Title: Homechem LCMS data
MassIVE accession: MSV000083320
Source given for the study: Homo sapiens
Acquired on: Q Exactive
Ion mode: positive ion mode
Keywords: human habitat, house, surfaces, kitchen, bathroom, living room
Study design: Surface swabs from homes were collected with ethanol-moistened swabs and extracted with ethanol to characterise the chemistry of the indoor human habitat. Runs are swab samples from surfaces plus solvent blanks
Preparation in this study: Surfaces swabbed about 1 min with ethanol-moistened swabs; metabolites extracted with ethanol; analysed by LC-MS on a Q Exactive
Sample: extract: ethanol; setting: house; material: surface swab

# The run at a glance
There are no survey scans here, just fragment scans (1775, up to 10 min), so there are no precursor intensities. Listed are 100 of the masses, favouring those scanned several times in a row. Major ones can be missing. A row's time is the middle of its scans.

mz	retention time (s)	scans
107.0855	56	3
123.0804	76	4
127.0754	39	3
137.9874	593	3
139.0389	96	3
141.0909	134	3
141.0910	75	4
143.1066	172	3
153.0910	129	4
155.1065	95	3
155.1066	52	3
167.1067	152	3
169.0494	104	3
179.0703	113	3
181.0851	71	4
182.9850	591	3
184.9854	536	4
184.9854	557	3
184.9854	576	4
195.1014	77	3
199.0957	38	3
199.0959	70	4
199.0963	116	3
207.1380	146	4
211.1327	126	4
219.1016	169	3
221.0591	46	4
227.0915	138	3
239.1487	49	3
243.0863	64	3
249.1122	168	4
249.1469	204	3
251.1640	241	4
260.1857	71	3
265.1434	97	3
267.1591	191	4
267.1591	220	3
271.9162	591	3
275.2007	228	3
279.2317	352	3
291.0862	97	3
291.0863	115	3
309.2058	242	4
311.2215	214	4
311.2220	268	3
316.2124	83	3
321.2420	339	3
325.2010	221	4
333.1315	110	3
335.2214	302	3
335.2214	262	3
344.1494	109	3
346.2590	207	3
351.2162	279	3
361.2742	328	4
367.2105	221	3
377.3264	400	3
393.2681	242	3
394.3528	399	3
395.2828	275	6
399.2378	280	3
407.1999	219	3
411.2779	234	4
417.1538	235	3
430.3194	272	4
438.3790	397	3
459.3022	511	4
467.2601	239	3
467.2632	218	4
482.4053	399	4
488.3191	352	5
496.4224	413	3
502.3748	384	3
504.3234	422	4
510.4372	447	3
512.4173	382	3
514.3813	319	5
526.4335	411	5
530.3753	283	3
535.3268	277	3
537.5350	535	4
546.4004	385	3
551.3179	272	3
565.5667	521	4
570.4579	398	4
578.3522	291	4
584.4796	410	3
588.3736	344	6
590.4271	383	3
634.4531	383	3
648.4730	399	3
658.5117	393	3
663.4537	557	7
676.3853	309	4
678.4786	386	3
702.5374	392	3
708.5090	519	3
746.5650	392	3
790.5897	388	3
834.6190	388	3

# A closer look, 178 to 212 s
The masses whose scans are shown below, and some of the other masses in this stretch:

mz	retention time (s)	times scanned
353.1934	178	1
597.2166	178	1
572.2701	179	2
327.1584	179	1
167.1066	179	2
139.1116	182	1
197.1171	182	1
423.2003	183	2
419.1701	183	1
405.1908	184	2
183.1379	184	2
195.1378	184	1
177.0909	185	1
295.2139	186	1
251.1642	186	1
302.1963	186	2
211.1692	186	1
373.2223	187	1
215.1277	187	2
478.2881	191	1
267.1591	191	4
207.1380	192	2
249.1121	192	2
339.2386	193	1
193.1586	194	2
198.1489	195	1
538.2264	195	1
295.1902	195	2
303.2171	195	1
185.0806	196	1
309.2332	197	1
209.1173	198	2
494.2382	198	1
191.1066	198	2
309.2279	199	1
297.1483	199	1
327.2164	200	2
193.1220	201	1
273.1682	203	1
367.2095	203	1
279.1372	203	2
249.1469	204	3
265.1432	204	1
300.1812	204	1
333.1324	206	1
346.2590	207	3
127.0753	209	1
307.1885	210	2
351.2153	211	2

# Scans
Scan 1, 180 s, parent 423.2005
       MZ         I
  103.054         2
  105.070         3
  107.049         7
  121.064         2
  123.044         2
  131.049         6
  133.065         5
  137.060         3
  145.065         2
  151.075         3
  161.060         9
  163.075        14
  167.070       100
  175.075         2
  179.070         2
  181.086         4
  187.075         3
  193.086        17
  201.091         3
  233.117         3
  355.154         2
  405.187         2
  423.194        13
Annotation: Tentatively 5,5'-Dimethoxysecoisolariciresinol, COc1cc(CC(CO)C(CO)Cc2cc(OC)c(O)c(OC)c2)cc(OC)c1O (C22H30O8, [M+H]+). Likely class: Dibenzylbutane lignans.
Peaks:
107.049 C7H7O+
131.049 C9H7O+
133.065 C9H9O+
161.060 C10H9O2+
163.075 C10H11O2+
167.070 C9H11O3+
181.086 C10H13O3+
193.086 C11H13O3+
Chance of each structure for C22H30O8 [M+H]+:
5,5'-Dimethoxysecoisolariciresinol, COc1cc(CC(CO)C(CO)Cc2cc(OC)c(O)c(OC)c2)cc(OC)c1O 56%
COc1cc(CC(O)C(O)CC(O)CCc2cc(OC)c(O)c(OC)c2)ccc1O 4%
other 40%

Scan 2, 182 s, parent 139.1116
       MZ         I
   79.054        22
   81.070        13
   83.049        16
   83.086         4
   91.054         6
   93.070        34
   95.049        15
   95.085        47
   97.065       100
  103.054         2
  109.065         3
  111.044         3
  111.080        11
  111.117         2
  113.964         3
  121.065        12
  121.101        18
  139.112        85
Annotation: Composition C9H15O+; not identified further.
Peaks:
79.054 C6H7+ (C3H8O lost)
81.070 C6H9+ (C3H6O lost)
83.049 C5H7O+ (C4H8 lost)
91.054 C7H7+
93.070 C7H9+ (C2H6O lost)
95.049 C6H7O+ (C3H8 lost)
95.085 C7H11+ (C2H4O lost)
97.065 C6H9O+ (C3H6 lost)
111.080 C7H11O+ (C2H4 lost)
139.112 precursor

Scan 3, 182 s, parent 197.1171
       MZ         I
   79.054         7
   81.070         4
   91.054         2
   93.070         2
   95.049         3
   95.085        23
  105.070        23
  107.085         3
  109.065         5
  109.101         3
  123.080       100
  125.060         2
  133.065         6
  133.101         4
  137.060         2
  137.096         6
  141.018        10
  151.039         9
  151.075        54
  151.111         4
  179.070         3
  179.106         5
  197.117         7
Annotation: Composition C11H17O3+; not identified further.
Peaks:
79.054 C6H7+
95.085 C7H11+
105.070 C8H9+ (C3H8O3 lost)
109.065 C7H9O+ (C4H8O2 lost)
133.065 C9H9O+
133.101 C10H13+ (CH2O2 + H2O lost)
137.096 C9H13O+ (C2H4O2 lost)
151.075 C9H11O2+ (C2H6O lost)
179.106 C11H15O2+ (H2O lost)
197.117 precursor

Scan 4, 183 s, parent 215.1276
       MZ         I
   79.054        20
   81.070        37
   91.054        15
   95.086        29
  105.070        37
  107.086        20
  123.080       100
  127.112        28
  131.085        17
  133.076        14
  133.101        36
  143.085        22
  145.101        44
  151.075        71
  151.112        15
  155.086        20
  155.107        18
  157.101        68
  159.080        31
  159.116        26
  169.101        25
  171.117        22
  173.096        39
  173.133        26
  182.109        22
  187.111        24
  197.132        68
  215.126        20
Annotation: Likely formula C11H18O4 ([M+H]+, ion C11H19O4+).
Peaks:
79.054 C6H7+
81.070 C6H9+
91.054 C7H7+
95.086 C7H11+
105.070 C8H9+
107.086 C8H11+
127.112 C8H15O+ (C3H4O3 lost)
131.085 C10H11+
133.101 C10H13+
143.085 C11H11+
151.075 C9H11O2+
151.112 C10H15O+ (CH2O2 + H2O lost)
155.107 C9H15O2+ (C2H4O2 lost)
215.126 precursor

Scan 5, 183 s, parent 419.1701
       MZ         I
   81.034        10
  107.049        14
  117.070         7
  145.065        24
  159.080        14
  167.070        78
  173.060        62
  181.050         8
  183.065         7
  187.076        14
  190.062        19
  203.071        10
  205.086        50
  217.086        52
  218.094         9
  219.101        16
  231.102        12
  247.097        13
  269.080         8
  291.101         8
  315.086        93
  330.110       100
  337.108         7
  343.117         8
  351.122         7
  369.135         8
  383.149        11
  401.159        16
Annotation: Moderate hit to syringaresinol, COc1cc(C2OCC3C(c4cc(OC)c(O)c(OC)c4)OCC23)cc(OC)c1O; C22H26O8 as [M+H]+. The formula is firmer than the structure.
Peaks:
117.070 C9H9+
145.065 C10H9O+
159.080 C11H11O+
167.070 C9H11O3+
173.060 C11H9O2+
187.076 C12H11O2+
190.062 C11H10O3+•
203.071 C12H11O3+
205.086 C12H13O3+
217.086 C13H13O3+
269.080 C16H13O4+
315.086 C17H15O6+
330.110 C18H18O6+•
351.122 C21H19O5+
383.149 C22H23O6+ (2 H2O lost)

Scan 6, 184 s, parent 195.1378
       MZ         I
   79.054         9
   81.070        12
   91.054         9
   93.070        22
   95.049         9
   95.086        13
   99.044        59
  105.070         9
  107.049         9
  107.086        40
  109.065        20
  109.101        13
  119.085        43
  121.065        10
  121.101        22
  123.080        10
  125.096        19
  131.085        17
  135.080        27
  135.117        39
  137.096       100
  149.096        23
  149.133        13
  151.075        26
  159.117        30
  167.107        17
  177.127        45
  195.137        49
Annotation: Composition C12H19O2+; not identified further.
Peaks:
79.054 C6H7+
81.070 C6H9+
91.054 C7H7+
93.070 C7H9+
95.049 C6H7O+
95.086 C7H11+
99.044 C5H7O2+ (C7H12 lost)
105.070 C8H9+ (C4H10O2 lost)
107.049 C7H7O+ (C5H12O lost)
107.086 C8H11+ (C4H8O2 lost)
109.065 C7H9O+ (C5H10O lost)
109.101 C8H13+ (C4H6O2 lost)
119.085 C9H11+ (C3H8O2 lost)
121.065 C8H9O+ (C4H10O lost)
131.085 C10H11+
135.117 C10H15+ (C2H4O2 lost)
137.096 C9H13O+ (C3H6O lost)
149.096 C10H13O+ (C2H6O lost)
149.133 C11H17+ (CH2O2 lost)
151.075 C9H11O2+ (C3H8 lost)
159.117 C12H15+ (2 H2O lost)
167.107 C10H15O2+ (C2H4 lost)
177.127 C12H17O+ (H2O lost)
195.137 precursor

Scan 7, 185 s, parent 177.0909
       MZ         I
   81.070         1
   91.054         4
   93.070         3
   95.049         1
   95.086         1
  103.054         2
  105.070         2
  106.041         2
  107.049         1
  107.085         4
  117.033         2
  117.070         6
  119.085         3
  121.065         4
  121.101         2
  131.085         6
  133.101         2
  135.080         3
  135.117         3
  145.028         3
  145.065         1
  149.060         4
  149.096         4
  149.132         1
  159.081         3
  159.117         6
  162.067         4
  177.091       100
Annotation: Composition C11H13O2+; not identified further.
Peaks:
81.070 C6H9+ (C5H4O2 lost)
91.054 C7H7+ (C4H6O2 lost)
93.070 C7H9+ (C4H4O2 lost)
95.049 C6H7O+ (C5H6O lost)
95.086 C7H11+ (C4H2O2 lost)
103.054 C8H7+ (C3H6O2 lost)
105.070 C8H9+ (C3H4O2 lost)
106.041 C7H6O+•
107.049 C7H7O+ (C4H6O lost)
107.085 C8H11+ (C3H2O2 lost)
117.033 C8H5O+ (C3H8O lost)
117.070 C9H9+ (C2H4O2 lost)
119.085 C9H11+ (C2H2O2 lost)
121.065 C8H9O+ (C3H4O lost)
131.085 C10H11+ (CH2O2 lost)
133.101 C10H13+ (CO2 lost)
145.065 C10H9O+ (CH4O lost)
149.060 C9H9O2+ (C2H4 lost)
149.096 C10H13O+ (CO lost)
159.081 C11H11O+ (H2O lost)
162.067 C10H10O2+•
177.091 precursor

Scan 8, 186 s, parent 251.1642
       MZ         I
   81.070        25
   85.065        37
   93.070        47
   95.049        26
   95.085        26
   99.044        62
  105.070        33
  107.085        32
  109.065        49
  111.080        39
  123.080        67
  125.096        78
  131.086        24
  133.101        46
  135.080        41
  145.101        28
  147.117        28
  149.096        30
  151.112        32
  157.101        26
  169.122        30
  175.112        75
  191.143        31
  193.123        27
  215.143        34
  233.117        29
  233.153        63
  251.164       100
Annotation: Composition C15H23O3+; not identified further.
Peaks:
81.070 C6H9+
85.065 C5H9O+
93.070 C7H9+
95.049 C6H7O+
95.085 C7H11+
99.044 C5H7O2+
105.070 C8H9+
107.085 C8H11+
109.065 C7H9O+
111.080 C7H11O+
131.086 C10H11+
133.101 C10H13+
145.101 C11H13+
147.117 C11H15+
149.096 C10H13O+
151.112 C10H15O+
157.101 C12H13+
169.122 C10H17O2+ (C5H6O lost)
175.112 C12H15O+ (C3H8O2 lost)
191.143 C13H19O+ (C2H4O2 lost)
193.123 C12H17O2+ (C3H6O lost)
215.143 C15H19O+ (2 H2O lost)
233.153 C15H21O2+ (H2O lost)
251.164 precursor

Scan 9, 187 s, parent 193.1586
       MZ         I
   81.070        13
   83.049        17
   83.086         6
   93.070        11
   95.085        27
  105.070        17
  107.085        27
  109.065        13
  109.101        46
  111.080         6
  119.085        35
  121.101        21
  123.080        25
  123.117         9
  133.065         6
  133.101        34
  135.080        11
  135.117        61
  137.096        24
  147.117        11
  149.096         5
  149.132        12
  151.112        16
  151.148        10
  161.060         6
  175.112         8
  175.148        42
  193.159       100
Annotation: Composition C13H21O+; not identified further.
Peaks:
81.070 C6H9+
83.049 C5H7O+
83.086 C6H11+
93.070 C7H9+
95.085 C7H11+ (C6H10O lost)
105.070 C8H9+ (C5H12O lost)
107.085 C8H11+ (C5H10O lost)
109.065 C7H9O+ (C6H12 lost)
109.101 C8H13+ (C5H8O lost)
111.080 C7H11O+ (C6H10 lost)
119.085 C9H11+ (C4H10O lost)
123.117 C9H15+ (C4H6O lost)
133.101 C10H13+ (C3H8O lost)
135.117 C10H15+ (C3H6O lost)
137.096 C9H13O+ (C4H8 lost)
147.117 C11H15+ (C2H6O lost)
149.096 C10H13O+ (C3H8 lost)
149.132 C11H17+ (C2H4O lost)
151.112 C10H15O+ (C3H6 lost)
151.148 C11H19+ (C2H2O lost)
175.148 C13H19+ (H2O lost)
193.159 precursor

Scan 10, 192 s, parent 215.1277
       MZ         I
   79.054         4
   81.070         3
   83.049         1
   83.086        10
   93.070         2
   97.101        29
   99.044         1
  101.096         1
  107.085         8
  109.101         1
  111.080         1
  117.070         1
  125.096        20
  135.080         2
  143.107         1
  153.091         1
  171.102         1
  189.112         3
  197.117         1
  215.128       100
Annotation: Tentatively Ethylene azelate, O=C1CCCCCCCC(=O)OCCO1 (C11H18O4, [M+H]+).
Peaks:
79.054 C6H7+
81.070 C6H9+
83.049 C5H7O+
83.086 C6H11+
93.070 C7H9+
97.101 C7H13+
99.044 C5H7O2+
107.085 C8H11+
109.101 C8H13+
189.112 C9H17O4+ (C2H2 lost)
197.117 C11H17O3+ (H2O lost)
215.128 precursor
Chance of each structure:
Ethylene azelate, O=C1CCCCCCCC(=O)OCCO1 as [M+H]+ 52%
9-(2-hydroxyethoxy)-9-oxononanoic acid, O=C(O)CCCCCCCC(=O)OCCO as [M+H-H2O]+ (in silico) 5%
other 43%

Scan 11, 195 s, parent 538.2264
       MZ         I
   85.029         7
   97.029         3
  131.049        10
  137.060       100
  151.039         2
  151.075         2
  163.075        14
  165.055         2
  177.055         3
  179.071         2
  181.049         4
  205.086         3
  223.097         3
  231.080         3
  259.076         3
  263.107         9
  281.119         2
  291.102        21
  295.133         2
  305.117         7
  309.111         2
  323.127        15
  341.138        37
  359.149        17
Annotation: [M+NH4]+ of C26H32O11; a weak lead is Matairesinoside, COc1cc(CC2COC(=O)C2Cc2ccc(OC3OC(CO)C(O)C(O)C3O)c(OC)c2)ccc1O or something close to it.
Peaks:
85.029 C4H5O2+
131.049 C9H7O+
137.060 C8H9O2+
163.075 C10H11O2+
181.049 C9H9O4+
263.107 C18H15O2+
291.102 C19H15O3+
341.138 C20H21O5+
359.149 C20H23O6+

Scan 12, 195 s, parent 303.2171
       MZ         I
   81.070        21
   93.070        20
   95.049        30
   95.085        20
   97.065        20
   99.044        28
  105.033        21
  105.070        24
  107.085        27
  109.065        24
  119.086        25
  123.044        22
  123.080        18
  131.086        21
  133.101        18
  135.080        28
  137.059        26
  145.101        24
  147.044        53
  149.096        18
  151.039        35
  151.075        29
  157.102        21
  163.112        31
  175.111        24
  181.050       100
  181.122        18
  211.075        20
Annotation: Ion formula probably C16H31O5+. This spectrum alone may not be enough to confirm it.
Peaks:
81.070 C6H9+
93.070 C7H9+
95.049 C6H7O+
95.085 C7H11+
97.065 C6H9O+
99.044 C5H7O2+
105.033 C7H5O+
105.070 C8H9+
107.085 C8H11+
109.065 C7H9O+
119.086 C9H11+
123.044 C7H7O2+
131.086 C10H11+
133.101 C10H13+
137.059 C8H9O2+
145.101 C11H13+
149.096 C10H13O+
151.075 C9H11O2+
157.102 C12H13+
163.112 C11H15O+

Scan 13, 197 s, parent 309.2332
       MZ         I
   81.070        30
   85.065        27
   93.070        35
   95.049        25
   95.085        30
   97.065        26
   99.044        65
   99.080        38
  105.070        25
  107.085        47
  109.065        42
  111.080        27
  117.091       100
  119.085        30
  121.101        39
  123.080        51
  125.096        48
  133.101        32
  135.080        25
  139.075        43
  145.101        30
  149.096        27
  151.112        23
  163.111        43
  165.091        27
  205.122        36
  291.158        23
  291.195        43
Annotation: By mass alone: 145.101 C11H13+, 133.101 C10H13+, 119.085 C9H11+, 109.065 C7H9O+, 107.085 C8H11+, 105.070 C8H9+, 99.080 C6H11O+, 99.044 C5H7O2+, 97.065 C6H9O+, 95.085 C7H11+, 95.049 C6H7O+, 93.070 C7H9+, 85.065 C5H9O+, 81.070 C6H9+.

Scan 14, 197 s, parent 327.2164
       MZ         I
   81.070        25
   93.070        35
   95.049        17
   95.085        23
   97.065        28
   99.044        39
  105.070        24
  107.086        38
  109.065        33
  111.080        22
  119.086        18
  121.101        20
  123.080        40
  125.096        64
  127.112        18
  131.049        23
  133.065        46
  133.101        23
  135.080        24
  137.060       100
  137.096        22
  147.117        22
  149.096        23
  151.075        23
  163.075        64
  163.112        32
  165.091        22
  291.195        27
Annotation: Likely formula C18H30O5 ([M+H]+, ion C18H31O5+).
Peaks:
81.070 C6H9+
93.070 C7H9+
95.049 C6H7O+
95.085 C7H11+
97.065 C6H9O+
99.044 C5H7O2+
105.070 C8H9+
107.086 C8H11+
109.065 C7H9O+
111.080 C7H11O+
119.086 C9H11+
127.112 C8H15O+
131.049 C9H7O+
133.065 C9H9O+
133.101 C10H13+
137.060 C8H9O2+
137.096 C9H13O+
147.117 C11H15+
149.096 C10H13O+
151.075 C9H11O2+
163.075 C10H11O2+
163.112 C11H15O+
165.091 C10H13O2+
291.195 C18H27O3+ (2 H2O lost)

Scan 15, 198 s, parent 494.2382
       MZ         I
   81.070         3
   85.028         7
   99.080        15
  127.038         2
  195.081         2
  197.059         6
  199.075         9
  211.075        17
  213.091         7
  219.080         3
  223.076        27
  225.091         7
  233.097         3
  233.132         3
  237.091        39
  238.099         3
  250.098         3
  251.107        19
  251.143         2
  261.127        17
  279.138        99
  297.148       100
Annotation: [M+NH4]+ of C25H32O9; a weak lead is OCC1OC(OC2CCc3ccc(O)c(c3)-c3cc(ccc3O)CCC(O)C2)C(O)C(O)C1O or something close to it.
Peaks:
85.028 C4H5O2+
99.080 C6H11O+
197.059 C13H9O2+
199.075 C13H11O2+
211.075 C14H11O2+
213.091 C14H13O2+
223.076 C15H11O2+
225.091 C15H13O2+
237.091 C16H13O2+
251.107 C17H15O2+
261.127 C19H17O+
297.148 C19H21O3+
Chance of each structure for C25H32O9 [M+NH4]+:
OCC1OC(OC2CCc3ccc(O)c(c3)-c3cc(ccc3O)CCC(O)C2)C(O)C(O)C1O 26%
other 74%

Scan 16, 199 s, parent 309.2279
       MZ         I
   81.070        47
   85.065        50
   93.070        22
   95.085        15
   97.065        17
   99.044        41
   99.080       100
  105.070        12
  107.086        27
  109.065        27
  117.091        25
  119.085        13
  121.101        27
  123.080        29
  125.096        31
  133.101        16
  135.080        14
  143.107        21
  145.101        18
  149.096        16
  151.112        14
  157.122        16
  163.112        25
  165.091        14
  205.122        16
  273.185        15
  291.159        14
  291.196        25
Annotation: Ion formula probably C15H33O6+.
Peaks:
81.070 C6H9+
85.065 C5H9O+
93.070 C7H9+
95.085 C7H11+
97.065 C6H9O+
99.044 C5H7O2+
99.080 C6H11O+
105.070 C8H9+
107.086 C8H11+
109.065 C7H9O+
117.091 C6H13O2+
119.085 C9H11+
133.101 C10H13+
143.107 C8H15O2+
145.101 C11H13+
149.096 C10H13O+
151.112 C10H15O+
157.122 C9H17O2+
163.112 C11H15O+
165.091 C10H13O2+

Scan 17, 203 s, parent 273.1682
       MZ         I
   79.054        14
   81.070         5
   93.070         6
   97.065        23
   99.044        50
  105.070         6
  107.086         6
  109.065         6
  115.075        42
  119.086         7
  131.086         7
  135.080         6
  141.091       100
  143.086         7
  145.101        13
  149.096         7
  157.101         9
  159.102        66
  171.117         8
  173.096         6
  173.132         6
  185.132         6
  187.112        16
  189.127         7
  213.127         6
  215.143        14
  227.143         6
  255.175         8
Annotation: By mass alone: 173.132 C13H17+, 171.117 C13H15+, 159.102 C8H15O3+, 157.101 C12H13+, 145.101 C11H13+, 143.086 C11H11+, 141.091 C8H13O2+, 131.086 C10H11+, 119.086 C9H11+, 115.075 C6H11O2+, 109.065 C7H9O+, 107.086 C8H11+, 105.070 C8H9+, 99.044 C5H7O2+, 97.065 C6H9O+, 93.070 C7H9+, 81.070 C6H9+, 79.054 C6H7+.

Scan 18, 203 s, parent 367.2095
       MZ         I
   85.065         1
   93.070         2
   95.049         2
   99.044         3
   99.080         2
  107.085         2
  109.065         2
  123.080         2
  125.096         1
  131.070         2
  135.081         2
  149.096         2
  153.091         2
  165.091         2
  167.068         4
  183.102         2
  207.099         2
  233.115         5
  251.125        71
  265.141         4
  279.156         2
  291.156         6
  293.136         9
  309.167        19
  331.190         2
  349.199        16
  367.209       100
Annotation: Probably not a sample metabolite as such: magnesium adduct ion, MgC16H36O5Cl+.

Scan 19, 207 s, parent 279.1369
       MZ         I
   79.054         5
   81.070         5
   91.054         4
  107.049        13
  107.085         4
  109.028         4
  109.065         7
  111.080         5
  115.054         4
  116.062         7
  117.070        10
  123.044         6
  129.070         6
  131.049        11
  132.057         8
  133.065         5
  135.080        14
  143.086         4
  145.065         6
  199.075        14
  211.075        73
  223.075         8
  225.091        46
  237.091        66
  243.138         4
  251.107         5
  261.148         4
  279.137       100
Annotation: [M+H]+ of C19H18O2; a weak lead is Oc1ccc2cc1Oc1ccc(cc1)CCC=CC=CC2 or something close to it.
Peaks:
79.054 C6H7+
81.070 C6H9+
91.054 C7H7+
107.049 C7H7O+
107.085 C8H11+
109.028 C6H5O2+
109.065 C7H9O+
111.080 C7H11O+
115.054 C9H7+
117.070 C9H9+
123.044 C7H7O2+
129.070 C10H9+
131.049 C9H7O+
132.057 C9H8O+•
133.065 C9H9O+
143.086 C11H11+
145.065 C10H9O+
199.075 C13H11O2+ (C6H8 lost)
211.075 C14H11O2+ (C5H8 lost)
223.075 C15H11O2+ (C4H8 lost)
225.091 C15H13O2+ (C4H6 lost)
237.091 C16H13O2+ (C3H6 lost)
251.107 C17H15O2+ (C2H4 lost)
279.137 precursor
Chance of each structure for C19H18O2 [M+H]+:
Oc1ccc2cc1Oc1ccc(cc1)CCC=CC=CC2 41%
Oc1ccc2cc1-c1cc(ccc1O)CCC=CC=CC2 3%
other 56%

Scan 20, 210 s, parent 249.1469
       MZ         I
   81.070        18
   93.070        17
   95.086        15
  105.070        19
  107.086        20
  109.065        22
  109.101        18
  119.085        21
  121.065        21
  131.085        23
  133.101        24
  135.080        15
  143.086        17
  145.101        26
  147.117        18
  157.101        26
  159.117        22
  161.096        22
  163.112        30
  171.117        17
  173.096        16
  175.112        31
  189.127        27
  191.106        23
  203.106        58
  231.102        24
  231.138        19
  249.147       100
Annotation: Ion formula probably C13H22NaO3+. Another ion of the same compound would help confirm this.
Peaks:
81.070 C6H9+
93.070 C7H9+
95.086 C7H11+
105.070 C8H9+
107.086 C8H11+
109.065 C7H9O+
109.101 C8H13+
119.085 C9H11+
121.065 C8H9O+
131.085 C10H11+
133.101 C10H13+
143.086 C11H11+
145.101 C11H13+
147.117 C11H15+
157.101 C12H13+
159.117 C12H15+
161.096 C11H13O+
163.112 C11H15O+
171.117 C13H15+
175.112 C12H15O+
189.127 C13H17O+
249.147 precursor

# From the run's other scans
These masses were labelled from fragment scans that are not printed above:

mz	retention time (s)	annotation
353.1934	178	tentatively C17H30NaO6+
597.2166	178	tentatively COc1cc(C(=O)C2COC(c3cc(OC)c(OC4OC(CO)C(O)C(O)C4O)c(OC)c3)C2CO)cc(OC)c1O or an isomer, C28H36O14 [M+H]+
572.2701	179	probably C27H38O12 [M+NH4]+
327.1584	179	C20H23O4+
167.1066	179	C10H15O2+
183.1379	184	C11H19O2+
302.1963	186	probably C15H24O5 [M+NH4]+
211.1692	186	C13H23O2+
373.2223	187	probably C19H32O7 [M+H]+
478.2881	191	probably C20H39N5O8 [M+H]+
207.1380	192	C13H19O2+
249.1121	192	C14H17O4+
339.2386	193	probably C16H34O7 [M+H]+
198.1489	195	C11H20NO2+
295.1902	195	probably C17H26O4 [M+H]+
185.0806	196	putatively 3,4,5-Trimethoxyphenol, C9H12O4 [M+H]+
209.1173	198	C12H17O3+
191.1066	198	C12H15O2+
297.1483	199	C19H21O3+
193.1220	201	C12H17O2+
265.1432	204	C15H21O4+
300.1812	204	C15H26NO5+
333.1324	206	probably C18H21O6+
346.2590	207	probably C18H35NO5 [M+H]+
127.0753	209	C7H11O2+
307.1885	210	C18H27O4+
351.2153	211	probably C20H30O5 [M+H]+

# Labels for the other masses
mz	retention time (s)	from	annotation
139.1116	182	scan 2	C9H15O+
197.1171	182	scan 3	C11H17O3+
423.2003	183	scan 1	tentatively 5,5'-Dimethoxysecoisolariciresinol, C22H30O8 [M+H]+
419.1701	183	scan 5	tentatively syringaresinol or an isomer, C22H26O8 [M+H]+
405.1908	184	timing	probably [M+H-H2O]+ of the molecule that gives 423.2003 (tentatively 5,5'-Dimethoxysecoisolariciresinol)
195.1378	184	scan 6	C12H19O2+
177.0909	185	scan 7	C11H13O2+
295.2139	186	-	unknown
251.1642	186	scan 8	C15H23O3+
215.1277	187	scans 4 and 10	tentatively Ethylene azelate, C11H18O4 [M+H]+, usually a lab contaminant
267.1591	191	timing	probably [M+H-H2O]+ of the molecule that gives 302.1963 (C15H24O5)
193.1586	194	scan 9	C13H21O+
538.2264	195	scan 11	tentatively Matairesinoside or an isomer, C26H32O11 [M+NH4]+
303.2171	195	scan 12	tentatively C16H31O5+
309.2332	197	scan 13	unknown
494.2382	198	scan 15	tentatively OCC1OC(OC2CCc3ccc(O)c(c3)-c3cc(ccc3O)CCC(O)C2)C(O)C(O)C1O or an isomer, C25H32O9 [M+NH4]+
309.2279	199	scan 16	tentatively C15H33O6+
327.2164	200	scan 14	probably C18H30O5 [M+H]+
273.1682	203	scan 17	unknown
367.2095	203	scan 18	probably a magnesium adduct ion
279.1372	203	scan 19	tentatively Oc1ccc2cc1Oc1ccc(cc1)CCC=CC=CC2 or an isomer, C19H18O2 [M+H]+
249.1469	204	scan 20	tentatively C13H22NaO3+

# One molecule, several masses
- At 183 s, 2 masses probably come from one molecule, tentatively 5,5'-Dimethoxysecoisolariciresinol (C22H30O8): 423.2003 [M+H]+ and 405.1908 [M+H-H2O]+.
- At 186 s, 2 masses probably come from one molecule, C15H24O5: 302.1963 [M+NH4]+ and 267.1591 [M+H-H2O]+.